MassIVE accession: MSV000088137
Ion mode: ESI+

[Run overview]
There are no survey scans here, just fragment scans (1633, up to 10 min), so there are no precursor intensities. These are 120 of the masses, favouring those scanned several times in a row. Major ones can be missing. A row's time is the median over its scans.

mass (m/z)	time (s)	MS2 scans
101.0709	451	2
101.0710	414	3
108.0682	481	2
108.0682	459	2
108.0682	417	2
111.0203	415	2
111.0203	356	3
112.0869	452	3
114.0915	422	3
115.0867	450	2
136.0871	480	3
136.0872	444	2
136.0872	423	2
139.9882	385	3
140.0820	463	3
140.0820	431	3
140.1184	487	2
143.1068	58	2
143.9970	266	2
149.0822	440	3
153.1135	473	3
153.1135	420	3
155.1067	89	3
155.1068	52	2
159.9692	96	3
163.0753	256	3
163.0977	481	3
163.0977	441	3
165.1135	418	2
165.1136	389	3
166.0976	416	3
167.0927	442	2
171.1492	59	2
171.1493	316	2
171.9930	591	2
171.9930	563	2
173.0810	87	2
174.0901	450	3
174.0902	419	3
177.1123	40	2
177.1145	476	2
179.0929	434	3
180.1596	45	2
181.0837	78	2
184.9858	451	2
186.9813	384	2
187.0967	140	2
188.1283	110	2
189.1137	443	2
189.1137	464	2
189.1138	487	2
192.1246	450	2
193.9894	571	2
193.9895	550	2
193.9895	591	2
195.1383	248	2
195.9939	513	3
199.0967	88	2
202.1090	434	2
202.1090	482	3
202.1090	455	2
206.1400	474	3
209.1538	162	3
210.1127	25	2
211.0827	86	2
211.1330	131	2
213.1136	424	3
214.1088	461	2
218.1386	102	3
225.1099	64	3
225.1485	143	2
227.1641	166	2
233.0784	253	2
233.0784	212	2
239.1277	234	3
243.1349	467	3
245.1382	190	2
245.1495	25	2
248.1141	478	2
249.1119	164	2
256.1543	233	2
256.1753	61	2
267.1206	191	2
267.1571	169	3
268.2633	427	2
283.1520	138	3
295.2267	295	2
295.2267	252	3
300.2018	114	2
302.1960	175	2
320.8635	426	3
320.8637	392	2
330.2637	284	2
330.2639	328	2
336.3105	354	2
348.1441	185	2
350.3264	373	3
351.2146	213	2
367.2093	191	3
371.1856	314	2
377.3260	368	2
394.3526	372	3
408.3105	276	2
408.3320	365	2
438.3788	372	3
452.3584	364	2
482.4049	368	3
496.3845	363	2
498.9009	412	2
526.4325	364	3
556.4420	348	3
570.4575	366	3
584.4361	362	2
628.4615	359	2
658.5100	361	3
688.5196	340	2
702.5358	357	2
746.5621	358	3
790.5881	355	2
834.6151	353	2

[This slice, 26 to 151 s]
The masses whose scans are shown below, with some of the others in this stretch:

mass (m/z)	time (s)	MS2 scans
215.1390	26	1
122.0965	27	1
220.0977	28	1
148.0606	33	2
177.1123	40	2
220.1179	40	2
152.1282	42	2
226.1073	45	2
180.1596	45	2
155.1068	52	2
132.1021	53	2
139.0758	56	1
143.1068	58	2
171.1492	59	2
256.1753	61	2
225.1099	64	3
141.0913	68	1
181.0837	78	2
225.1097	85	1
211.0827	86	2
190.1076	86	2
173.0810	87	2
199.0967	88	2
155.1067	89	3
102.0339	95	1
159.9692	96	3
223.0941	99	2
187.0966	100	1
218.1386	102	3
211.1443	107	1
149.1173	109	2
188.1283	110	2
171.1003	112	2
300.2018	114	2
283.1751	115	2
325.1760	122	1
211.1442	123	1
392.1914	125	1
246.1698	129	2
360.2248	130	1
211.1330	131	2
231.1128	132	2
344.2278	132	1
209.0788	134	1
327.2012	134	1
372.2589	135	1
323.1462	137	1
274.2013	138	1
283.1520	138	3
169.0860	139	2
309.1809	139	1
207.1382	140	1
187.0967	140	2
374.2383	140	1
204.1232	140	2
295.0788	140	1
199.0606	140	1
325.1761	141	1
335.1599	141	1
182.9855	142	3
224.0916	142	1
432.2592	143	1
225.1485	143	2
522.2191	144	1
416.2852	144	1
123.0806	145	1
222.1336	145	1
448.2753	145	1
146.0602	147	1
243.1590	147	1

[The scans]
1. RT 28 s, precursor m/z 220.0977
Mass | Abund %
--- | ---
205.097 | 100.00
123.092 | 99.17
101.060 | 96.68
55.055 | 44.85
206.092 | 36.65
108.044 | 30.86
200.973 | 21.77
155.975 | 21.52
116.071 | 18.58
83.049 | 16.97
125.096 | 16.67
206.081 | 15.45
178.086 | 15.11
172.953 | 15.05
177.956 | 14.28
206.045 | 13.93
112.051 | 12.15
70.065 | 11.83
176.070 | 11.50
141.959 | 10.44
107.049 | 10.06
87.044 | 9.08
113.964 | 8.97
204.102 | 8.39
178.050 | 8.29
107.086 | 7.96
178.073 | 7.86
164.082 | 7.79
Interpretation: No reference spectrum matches. No formula scored well. Losses from the precursor: C2H2O to 178.086. Small ions: 125.096 C8H13O+, 112.051 C4H6N3O+, 108.044 C6H6NO+, 107.086 C8H11+, 107.049 C7H7O+, 101.060 C5H9O2+, 87.044 C4H7O2+, 83.049 C5H7O+, 70.065 C4H8N+, 55.055 C4H7+.

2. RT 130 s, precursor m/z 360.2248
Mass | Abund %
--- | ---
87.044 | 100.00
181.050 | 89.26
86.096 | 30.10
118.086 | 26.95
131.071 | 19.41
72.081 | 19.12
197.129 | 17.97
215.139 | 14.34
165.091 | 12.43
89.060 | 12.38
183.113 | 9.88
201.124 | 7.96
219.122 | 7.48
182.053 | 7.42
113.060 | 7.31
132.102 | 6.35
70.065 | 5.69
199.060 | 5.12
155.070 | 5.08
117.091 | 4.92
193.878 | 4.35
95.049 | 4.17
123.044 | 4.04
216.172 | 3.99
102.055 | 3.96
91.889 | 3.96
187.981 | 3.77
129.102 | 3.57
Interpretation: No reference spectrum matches. No formula scored well. Small ions: 155.070 C8H11O3+, 132.102 C6H14NO2+, 131.071 C6H11O3+, 118.086 C5H12NO2+, 113.060 C6H9O2+, 89.060 C4H9O2+, 87.044 C4H7O2+, 86.096 C5H12N+, 72.081 C4H10N+, 70.065 C4H8N+.

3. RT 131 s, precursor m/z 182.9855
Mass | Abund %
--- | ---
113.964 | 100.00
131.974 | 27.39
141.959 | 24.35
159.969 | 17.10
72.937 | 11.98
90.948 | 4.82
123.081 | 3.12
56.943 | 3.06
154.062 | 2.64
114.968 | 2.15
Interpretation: Reads as inorganic or metal-containing ion.

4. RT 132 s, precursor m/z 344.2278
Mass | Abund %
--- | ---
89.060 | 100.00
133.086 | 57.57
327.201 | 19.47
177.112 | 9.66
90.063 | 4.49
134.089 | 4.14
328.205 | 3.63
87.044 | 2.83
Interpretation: Best structure, with high confidence: heptaethylene glycol, OCCOCCOCCOCCOCCOCCOCCO (C14H30O8, [M+NH4]+). Likely class: Organooxygen compounds.
Peak formulas, by exact mass:
  327.201 C14H31O8+
  177.112 C8H17O4+ from *CCOCCOCCOCCO
  133.086 C6H13O3+ from *CCOCCOCCO
  89.060 C4H9O2+ from *CCOCCO
Possible structures for C14H30O8 [M+NH4]+ (probability):
  heptaethylene glycol, OCCOCCOCCOCCOCCOCCOCCO 96%
  none of these 4%

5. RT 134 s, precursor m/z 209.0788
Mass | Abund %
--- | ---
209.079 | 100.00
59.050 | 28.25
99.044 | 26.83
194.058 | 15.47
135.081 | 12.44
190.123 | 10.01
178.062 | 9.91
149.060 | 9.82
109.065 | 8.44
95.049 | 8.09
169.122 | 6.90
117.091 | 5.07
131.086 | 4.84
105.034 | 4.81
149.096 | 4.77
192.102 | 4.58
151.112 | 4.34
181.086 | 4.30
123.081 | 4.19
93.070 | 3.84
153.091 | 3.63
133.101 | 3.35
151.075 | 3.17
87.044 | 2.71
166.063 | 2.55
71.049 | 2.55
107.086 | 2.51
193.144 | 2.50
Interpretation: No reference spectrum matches. No formula scored well. Small ions: 123.081 C8H11O+, 117.091 C6H13O2+, 109.065 C7H9O+, 107.086 C8H11+, 99.044 C5H7O2+, 95.049 C6H7O+, 93.070 C7H9+, 87.044 C4H7O2+, 71.049 C4H7O+, 59.050 C3H7O+.

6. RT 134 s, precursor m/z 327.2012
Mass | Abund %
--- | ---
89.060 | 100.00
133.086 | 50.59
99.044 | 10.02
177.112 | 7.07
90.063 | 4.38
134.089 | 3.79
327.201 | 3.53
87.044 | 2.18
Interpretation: Comes out with scan 4, and together they fit one molecule, C14H30O8, as [M+NH4]+ there and [M+H]+ here. That would make the ion C14H31O8+.
Peak formulas, by exact mass:
  327.201 precursor
  177.112 C8H17O4+
  133.086 C6H13O3+
  99.044 C5H7O2+
  89.060 C4H9O2+

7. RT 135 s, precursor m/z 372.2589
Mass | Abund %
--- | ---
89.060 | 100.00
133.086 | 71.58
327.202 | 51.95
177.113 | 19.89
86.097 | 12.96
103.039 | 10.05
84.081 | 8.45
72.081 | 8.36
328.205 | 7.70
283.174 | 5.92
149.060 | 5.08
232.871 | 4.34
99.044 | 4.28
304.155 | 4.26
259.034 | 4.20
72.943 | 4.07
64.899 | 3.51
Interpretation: C16H38NO8+; most likely C16H34O8 as [M+NH4]+. No structure assigned. Likely class: Organooxygen compounds.
Peak formulas, by exact mass:
  327.202 C14H31O8+
  283.174 C12H27O7+
  177.113 C8H17O4+
  149.060 C9H9O2+
  133.086 C6H13O3+
  103.039 C4H7O3+
  99.044 C5H7O2+
  89.060 C4H9O2+

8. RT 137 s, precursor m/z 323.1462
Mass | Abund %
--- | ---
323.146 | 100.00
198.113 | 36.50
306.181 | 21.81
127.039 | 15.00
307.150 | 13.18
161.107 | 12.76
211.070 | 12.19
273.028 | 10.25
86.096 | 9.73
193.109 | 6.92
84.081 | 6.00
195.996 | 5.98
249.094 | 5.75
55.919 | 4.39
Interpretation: [M+H]+ of C13H18N6O4; best candidate, uncertain: CCN(CC)CCNc1n[n+]([O-])c2cc([N+](=O)[O-])ccc2[n+]1[O-]. A better scan would help confirm this.
Peak formulas, by exact mass:
  323.146 precursor
  211.070 C7H9N5O3+•
  198.113 C10H16NO3+
  193.109 C9H13N4O+
  161.107 C10H13N2+
  127.039 C6H7O3+
  86.096 C5H12N+
  84.081 C5H10N+
Possible structures for C13H18N6O4 [M+H]+ (probability):
  CCN(CC)CCNc1n[n+]([O-])c2cc([N+](=O)[O-])ccc2[n+]1[O-] 62%
  none of these 38%

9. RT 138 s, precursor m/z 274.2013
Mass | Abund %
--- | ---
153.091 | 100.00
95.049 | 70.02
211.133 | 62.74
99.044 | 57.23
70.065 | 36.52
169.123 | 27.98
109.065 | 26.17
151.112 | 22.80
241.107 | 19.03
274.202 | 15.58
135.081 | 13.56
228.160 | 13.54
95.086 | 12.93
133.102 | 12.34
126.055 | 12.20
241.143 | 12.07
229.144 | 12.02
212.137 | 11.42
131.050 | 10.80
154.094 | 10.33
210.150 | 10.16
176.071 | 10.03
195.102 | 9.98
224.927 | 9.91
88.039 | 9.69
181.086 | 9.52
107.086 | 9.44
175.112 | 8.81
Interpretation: Ion formula probably C14H28NO4+.
Peak formulas, by exact mass:
  274.202 precursor
  229.144 C12H21O4+
  228.160 C12H22NO3+
  211.133 C12H19O3+
  210.150 C12H20NO2+
  175.112 C12H15O+
  169.123 C10H17O2+
  135.081 C9H11O+
  133.102 C10H13+
  131.050 C9H7O+
  109.065 C7H9O+
  107.086 C8H11+
  99.044 C5H7O2+
  95.086 C7H11+
  95.049 C6H7O+

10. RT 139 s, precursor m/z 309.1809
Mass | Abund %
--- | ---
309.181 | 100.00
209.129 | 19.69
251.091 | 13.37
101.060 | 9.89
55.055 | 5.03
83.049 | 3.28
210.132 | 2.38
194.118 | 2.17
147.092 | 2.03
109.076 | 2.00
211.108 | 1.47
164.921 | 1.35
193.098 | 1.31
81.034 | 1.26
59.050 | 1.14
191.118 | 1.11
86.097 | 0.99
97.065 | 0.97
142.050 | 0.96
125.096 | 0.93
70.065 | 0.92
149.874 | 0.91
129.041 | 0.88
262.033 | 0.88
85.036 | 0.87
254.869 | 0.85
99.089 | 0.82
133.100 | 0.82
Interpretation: C16H25N2O4+; most likely C16H24N2O4 as [M+H]+. No structure assigned. A better scan would help confirm this.
Peak formulas, by exact mass:
  309.181 precursor
  211.108 C10H15N2O3+
  209.129 C11H17N2O2+
  194.118 C11H16NO2+
  193.098 C10H13N2O2+
  191.118 C11H15N2O+
  147.092 C9H11N2+
  142.050 C6H8NO3+
  125.096 C8H13O+
  109.076 C6H9N2+
  101.060 C5H9O2+
  97.065 C6H9O+
  86.097 C5H12N+
  83.049 C5H7O+
  81.034 C5H5O+
  70.065 C4H8N+
  59.050 C3H7O+
  55.055 C4H7+

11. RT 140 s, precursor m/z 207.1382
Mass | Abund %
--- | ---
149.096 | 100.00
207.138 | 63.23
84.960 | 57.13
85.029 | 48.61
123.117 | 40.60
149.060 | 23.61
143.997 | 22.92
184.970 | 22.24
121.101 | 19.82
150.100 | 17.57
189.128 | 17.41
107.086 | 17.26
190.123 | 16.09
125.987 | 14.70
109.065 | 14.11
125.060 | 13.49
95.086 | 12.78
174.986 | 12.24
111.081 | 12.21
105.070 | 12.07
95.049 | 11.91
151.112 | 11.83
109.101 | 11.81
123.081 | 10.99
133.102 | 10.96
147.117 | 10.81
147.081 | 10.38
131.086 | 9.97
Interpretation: C13H19O2+; most likely C13H18O2 as [M+H]+. No structure assigned.
Peak formulas, by exact mass:
  207.138 precursor
  189.128 C13H17O+
  151.112 C10H15O+
  149.096 C10H13O+
  149.060 C9H9O2+
  147.117 C11H15+
  147.081 C10H11O+
  133.102 C10H13+
  131.086 C10H11+
  125.060 C7H9O2+
  123.117 C9H15+
  123.081 C8H11O+
  121.101 C9H13+
  111.081 C7H11O+
  109.101 C8H13+
  109.065 C7H9O+
  107.086 C8H11+
  105.070 C8H9+
  95.086 C7H11+
  95.049 C6H7O+
  85.029 C4H5O2+

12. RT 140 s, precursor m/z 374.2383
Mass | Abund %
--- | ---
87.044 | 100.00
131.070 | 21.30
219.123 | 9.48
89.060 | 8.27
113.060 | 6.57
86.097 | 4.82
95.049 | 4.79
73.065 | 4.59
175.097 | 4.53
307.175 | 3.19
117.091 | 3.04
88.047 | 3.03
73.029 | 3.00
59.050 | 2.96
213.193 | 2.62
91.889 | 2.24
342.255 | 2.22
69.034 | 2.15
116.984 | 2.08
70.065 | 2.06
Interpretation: Ion formula probably C15H36NO9+.
Peak formulas, by exact mass:
  175.097 C8H15O4+
  131.070 C6H11O3+
  113.060 C6H9O2+
  95.049 C6H7O+
  89.060 C4H9O2+
  87.044 C4H7O2+
  73.065 C4H9O+
Possible structures for C15H32O9 [M+NH4]+ (probability):
  COC(O)COCCOCCOCCOCCOCCOCCO 41%
  none of these 59%

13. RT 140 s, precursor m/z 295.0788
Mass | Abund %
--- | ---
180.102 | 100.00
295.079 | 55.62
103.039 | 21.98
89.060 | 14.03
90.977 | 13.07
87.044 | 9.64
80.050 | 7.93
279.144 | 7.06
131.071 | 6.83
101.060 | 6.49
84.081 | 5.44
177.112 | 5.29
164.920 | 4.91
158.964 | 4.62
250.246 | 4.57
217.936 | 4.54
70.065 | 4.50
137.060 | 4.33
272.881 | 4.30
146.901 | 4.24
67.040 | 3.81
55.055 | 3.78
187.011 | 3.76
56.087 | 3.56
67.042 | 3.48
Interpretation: Ion formula C12H16NaO7+; adduct and structure open. This ion alone may not settle the call.

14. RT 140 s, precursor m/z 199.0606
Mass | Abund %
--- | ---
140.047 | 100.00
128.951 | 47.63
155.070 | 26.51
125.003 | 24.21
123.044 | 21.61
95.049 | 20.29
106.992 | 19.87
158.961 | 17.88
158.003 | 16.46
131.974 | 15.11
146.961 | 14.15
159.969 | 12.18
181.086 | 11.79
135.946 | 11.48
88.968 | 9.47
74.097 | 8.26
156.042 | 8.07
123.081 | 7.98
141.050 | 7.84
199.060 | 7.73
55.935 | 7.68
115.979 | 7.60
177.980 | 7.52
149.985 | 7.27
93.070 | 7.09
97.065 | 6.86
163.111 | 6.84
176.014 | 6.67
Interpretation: Tentatively Syringic acid, COc1cc(C(=O)O)cc(OC)c1O or a related isomer (C9H10O5, [M+H]+).

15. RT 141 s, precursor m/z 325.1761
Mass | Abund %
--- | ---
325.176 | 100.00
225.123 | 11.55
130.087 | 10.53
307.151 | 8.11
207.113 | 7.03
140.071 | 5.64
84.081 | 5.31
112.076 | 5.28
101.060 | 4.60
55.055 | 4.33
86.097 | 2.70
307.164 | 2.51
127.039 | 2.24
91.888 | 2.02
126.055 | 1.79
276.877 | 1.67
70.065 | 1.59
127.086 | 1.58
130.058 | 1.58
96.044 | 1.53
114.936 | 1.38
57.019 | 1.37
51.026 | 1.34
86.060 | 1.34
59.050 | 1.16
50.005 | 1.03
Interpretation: Ion formula probably C16H25N2O5+.
Peak formulas, by exact mass:
  325.176 precursor
  225.123 C11H17N2O3+
  207.113 C11H15N2O2+
  140.071 C7H10NO2+
  130.087 C6H12NO2+
  127.086 C6H11N2O+
  127.039 C6H7O3+
  126.055 C6H8NO2+
  112.076 C6H10NO+
  101.060 C5H9O2+
  96.044 C5H6NO+
  86.097 C5H12N+
  86.060 C4H8NO+
  84.081 C5H10N+
  70.065 C4H8N+
  59.050 C3H7O+
  55.055 C4H7+

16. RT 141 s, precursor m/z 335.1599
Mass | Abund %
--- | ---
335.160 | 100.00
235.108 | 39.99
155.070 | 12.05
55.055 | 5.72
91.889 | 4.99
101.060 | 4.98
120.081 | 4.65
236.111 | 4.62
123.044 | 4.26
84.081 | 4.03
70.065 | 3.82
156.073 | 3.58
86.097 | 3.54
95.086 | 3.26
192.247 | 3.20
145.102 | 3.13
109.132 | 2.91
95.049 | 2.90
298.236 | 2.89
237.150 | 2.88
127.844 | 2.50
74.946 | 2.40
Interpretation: Ion formula probably C17H23N2O5+. A better scan would help confirm this.
Peak formulas, by exact mass:
  335.160 precursor
  235.108 C12H15N2O3+
  155.070 C8H11O3+
  145.102 C11H13+
  123.044 C7H7O2+
  120.081 C8H10N+
  101.060 C5H9O2+
  95.086 C7H11+
  95.049 C6H7O+
  86.097 C5H12N+
  84.081 C5H10N+
  70.065 C4H8N+
  55.055 C4H7+

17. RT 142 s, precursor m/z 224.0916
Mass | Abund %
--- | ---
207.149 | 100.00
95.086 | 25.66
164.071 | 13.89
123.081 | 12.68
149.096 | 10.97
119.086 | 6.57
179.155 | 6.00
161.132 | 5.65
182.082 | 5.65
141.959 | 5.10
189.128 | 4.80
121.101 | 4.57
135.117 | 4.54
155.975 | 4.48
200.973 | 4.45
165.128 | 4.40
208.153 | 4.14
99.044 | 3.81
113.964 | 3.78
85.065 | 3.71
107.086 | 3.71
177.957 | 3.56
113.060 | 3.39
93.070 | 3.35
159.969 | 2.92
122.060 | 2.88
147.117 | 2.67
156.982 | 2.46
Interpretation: C11H14NO4+; most likely C11H13NO4 as [M+H]+. No structure assigned. Some main peaks are unassigned, so the spectrum may be mixed.

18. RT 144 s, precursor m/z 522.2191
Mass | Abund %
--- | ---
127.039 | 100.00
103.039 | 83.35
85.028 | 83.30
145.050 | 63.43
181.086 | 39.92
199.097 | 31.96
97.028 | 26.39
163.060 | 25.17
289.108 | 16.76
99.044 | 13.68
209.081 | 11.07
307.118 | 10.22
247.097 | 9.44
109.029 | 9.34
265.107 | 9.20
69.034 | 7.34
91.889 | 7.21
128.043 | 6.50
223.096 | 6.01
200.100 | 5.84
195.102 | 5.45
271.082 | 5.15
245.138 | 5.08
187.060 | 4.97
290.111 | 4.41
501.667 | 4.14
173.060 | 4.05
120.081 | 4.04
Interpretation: C22H36NO13+; most likely C22H32O13 as [M+NH4]+. No structure assigned.
Peak formulas, by exact mass:
  271.082 C12H15O7+
  265.107 C14H17O5+
  247.097 C14H15O4+
  245.138 C12H21O5+
  223.096 C12H15O4+
  209.081 C11H13O4+
  199.097 C10H15O4+
  195.102 C11H15O3+
  187.060 C8H11O5+
  181.086 C10H13O3+
  173.060 C11H9O2+
  163.060 C6H11O5+
  145.050 C6H9O4+
  127.039 C6H7O3+
  109.029 C6H5O2+
  103.039 C4H7O3+
  99.044 C5H7O2+
  97.028 C5H5O2+
  85.028 C4H5O2+
  69.034 C4H5O+

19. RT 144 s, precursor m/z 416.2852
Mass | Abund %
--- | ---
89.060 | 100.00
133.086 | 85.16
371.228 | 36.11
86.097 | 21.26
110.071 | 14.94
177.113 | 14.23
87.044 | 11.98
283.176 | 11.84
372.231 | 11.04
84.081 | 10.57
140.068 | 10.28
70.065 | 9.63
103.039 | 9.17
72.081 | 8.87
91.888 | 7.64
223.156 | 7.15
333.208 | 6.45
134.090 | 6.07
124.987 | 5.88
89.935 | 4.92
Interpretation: Ion formula probably C18H42NO9+. Likely class: Organooxygen compounds.
Peak formulas, by exact mass:
  371.228 C16H35O9+
  283.176 C12H27O7+
  177.113 C8H17O4+
  133.086 C6H13O3+
  103.039 C4H7O3+
  89.060 C4H9O2+
  87.044 C4H7O2+

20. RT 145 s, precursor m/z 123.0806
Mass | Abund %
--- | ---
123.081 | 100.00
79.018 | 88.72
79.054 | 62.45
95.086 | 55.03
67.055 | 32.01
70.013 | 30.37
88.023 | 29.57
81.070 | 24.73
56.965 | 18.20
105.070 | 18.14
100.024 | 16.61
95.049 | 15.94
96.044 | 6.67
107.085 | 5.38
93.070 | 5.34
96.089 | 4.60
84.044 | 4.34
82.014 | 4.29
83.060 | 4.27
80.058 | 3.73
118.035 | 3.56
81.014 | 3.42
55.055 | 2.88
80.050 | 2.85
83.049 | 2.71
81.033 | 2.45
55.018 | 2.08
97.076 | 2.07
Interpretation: C8H11O+; most likely C8H10O as [M+H]+. No structure assigned.
Peak formulas, by exact mass:
  123.081 precursor
  105.070 C8H9+
  95.086 C7H11+
  95.049 C6H7O+
  93.070 C7H9+
  81.070 C6H9+
  79.054 C6H7+
  79.018 C5H3O+
  67.055 C5H7+

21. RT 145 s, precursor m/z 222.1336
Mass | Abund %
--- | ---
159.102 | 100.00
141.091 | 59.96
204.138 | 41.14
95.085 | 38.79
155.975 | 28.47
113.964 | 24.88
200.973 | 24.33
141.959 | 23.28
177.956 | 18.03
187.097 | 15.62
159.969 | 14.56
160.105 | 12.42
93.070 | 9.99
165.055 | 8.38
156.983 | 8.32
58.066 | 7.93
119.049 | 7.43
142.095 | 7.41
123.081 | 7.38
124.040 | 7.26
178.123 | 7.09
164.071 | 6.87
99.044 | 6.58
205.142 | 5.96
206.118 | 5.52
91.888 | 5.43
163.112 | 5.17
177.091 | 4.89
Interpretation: C9H20NO5+; most likely C9H16O5 as [M+NH4]+. No structure assigned.
Peak formulas, by exact mass:
  187.097 C9H15O4+
  159.102 C8H15O3+
  141.091 C8H13O2+
  123.081 C8H11O+
  119.049 C8H7O+
  99.044 C5H7O2+
  95.085 C7H11+
  93.070 C7H9+

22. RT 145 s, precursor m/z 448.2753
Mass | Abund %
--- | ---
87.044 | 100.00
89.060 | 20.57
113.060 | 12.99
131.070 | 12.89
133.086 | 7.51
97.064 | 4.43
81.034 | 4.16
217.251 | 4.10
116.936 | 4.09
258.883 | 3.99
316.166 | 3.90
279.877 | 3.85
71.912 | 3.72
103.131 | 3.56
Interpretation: Ion formula probably C18H42NO11+.
Peak formulas, by exact mass:
  133.086 C6H13O3+
  131.070 C6H11O3+
  113.060 C6H9O2+
  97.064 C6H9O+
  89.060 C4H9O2+
  87.044 C4H7O2+
  81.034 C5H5O+

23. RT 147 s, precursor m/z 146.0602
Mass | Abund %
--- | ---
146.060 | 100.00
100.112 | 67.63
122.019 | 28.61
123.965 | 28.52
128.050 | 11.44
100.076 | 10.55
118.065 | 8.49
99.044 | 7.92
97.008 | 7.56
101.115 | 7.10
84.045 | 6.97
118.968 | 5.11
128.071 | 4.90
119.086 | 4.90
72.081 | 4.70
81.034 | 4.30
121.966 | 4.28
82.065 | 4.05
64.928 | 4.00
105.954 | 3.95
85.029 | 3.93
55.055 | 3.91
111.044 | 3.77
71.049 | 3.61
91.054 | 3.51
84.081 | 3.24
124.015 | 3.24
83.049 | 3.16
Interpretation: Ion formula probably C9H8NO+. Some main peaks are unassigned, so the spectrum may be mixed.

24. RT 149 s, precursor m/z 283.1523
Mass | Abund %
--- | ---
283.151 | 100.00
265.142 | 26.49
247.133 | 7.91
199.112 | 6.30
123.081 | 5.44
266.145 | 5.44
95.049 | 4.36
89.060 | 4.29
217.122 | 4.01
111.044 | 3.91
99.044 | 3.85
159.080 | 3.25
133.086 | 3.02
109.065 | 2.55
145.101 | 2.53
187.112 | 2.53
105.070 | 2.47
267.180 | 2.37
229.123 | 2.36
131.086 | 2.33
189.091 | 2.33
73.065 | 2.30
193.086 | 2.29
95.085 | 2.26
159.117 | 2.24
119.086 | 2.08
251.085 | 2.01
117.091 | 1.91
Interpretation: Ion formula probably C13H24NaO5+. A better scan would help confirm this.
Peak formulas, by exact mass:
  283.151 precursor
  265.142 C13H22NaO4+
  187.112 C13H15O+
  159.117 C12H15+
  159.080 C11H11O+
  145.101 C11H13+
  133.086 C6H13O3+
  131.086 C10H11+
  123.081 C8H11O+
  119.086 C9H11+
  117.091 C6H13O2+
  111.044 C6H7O2+
  109.065 C7H9O+
  105.070 C8H9+
  99.044 C5H7O2+
  95.085 C7H11+
  95.049 C6H7O+
  89.060 C4H9O2+
  73.065 C4H9O+

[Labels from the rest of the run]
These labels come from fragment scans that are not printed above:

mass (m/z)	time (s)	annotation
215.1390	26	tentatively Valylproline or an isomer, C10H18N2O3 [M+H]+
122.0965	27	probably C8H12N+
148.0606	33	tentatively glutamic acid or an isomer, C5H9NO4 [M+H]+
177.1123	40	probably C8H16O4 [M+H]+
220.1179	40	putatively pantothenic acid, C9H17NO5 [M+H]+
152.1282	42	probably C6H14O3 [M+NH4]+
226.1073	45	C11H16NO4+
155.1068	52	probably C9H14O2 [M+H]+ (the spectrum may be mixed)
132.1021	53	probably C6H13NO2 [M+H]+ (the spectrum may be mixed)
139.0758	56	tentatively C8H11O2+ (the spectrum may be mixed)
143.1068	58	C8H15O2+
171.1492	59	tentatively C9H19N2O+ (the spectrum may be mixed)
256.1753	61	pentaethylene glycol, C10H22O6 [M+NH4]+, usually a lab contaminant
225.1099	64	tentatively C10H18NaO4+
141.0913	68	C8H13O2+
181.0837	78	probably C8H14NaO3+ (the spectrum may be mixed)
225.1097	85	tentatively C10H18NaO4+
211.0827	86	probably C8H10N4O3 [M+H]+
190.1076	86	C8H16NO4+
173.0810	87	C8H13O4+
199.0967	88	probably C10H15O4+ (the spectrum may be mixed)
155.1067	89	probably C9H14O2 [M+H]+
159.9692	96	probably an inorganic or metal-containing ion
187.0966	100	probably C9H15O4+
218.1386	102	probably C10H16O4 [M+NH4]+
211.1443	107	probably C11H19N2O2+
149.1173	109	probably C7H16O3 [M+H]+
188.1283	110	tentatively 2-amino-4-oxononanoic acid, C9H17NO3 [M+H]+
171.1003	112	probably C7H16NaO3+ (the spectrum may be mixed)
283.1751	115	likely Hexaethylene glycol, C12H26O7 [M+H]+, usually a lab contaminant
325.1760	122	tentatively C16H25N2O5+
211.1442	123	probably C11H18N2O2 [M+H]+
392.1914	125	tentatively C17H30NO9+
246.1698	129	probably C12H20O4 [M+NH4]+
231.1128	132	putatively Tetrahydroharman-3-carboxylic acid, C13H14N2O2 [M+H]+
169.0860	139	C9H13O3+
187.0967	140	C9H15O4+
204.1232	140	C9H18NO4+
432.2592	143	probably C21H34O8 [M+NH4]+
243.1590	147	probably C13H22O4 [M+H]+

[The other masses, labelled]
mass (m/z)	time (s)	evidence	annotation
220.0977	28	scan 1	unknown
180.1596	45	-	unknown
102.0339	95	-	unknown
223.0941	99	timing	probably [M+Na]+ of the molecule that gives 218.1386 (C10H16O4)
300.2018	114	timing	probably [M+NH4]+ of the molecule that gives 283.1751 (likely Hexaethylene glycol), usually a lab contaminant
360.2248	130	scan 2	unknown
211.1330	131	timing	probably [M+H-H2O]+ of the molecule that gives 246.1698 (C12H20O4)
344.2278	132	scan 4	heptaethylene glycol, C14H30O8 [M+NH4]+, usually a lab contaminant
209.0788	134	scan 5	unknown
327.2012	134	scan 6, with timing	probably [M+H]+ of the molecule that gives 344.2278 (heptaethylene glycol), usually a lab contaminant
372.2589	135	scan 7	probably C16H34O8 [M+NH4]+
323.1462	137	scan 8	tentatively CCN(CC)CCNc1n[n+]([O-])c2cc([N+](=O)[O-])ccc2[n+]1[O-], C13H18N6O4 [M+H]+
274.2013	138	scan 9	tentatively C14H28NO4+
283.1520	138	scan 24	tentatively C13H24NaO5+
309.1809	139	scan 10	probably C16H24N2O4 [M+H]+
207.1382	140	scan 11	probably C13H18O2 [M+H]+
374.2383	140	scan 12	tentatively C15H36NO9+
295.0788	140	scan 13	probably C12H16NaO7+
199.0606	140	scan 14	tentatively Syringic acid or an isomer, C9H10O5 [M+H]+
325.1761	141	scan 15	tentatively C16H25N2O5+
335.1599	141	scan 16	tentatively C17H23N2O5+
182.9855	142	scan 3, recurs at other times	probably an inorganic or metal-containing ion (perhaps background, or a peak's tail)
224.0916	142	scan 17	probably C11H13NO4 [M+H]+ (the spectrum may be mixed)
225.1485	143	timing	probably [M+H-H2O]+ of the molecule that gives 243.1590 (C13H22O4)
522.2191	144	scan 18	probably C22H32O13 [M+NH4]+
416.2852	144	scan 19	tentatively C18H42NO9+
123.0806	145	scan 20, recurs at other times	probably C8H10O [M+H]+ (perhaps background, or a peak's tail)
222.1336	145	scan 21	probably C9H16O5 [M+NH4]+
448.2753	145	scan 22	tentatively C18H42NO11+
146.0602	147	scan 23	tentatively C9H8NO+ (the spectrum may be mixed)

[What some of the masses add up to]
- At 102 s, 2 masses probably come from one molecule, C10H16O4: 218.1386 [M+NH4]+ and 223.0941 [M+Na]+.
- At 115 s, 2 masses probably come from one molecule, likely Hexaethylene glycol (C12H26O7), usually a lab contaminant: 283.1751 [M+H]+ and 300.2018 [M+NH4]+.
- At 129 s, 2 masses probably come from one molecule, C12H20O4: 246.1698 [M+NH4]+ and 211.1330 [M+H-H2O]+.
- At 132 s, 2 masses probably come from one molecule, heptaethylene glycol (C14H30O8), usually a lab contaminant: 344.2278 [M+NH4]+ and 327.2012 [M+H]+.
- At 147 s, 2 masses probably come from one molecule, C13H22O4: 243.1590 [M+H]+ and 225.1485 [M+H-H2O]+.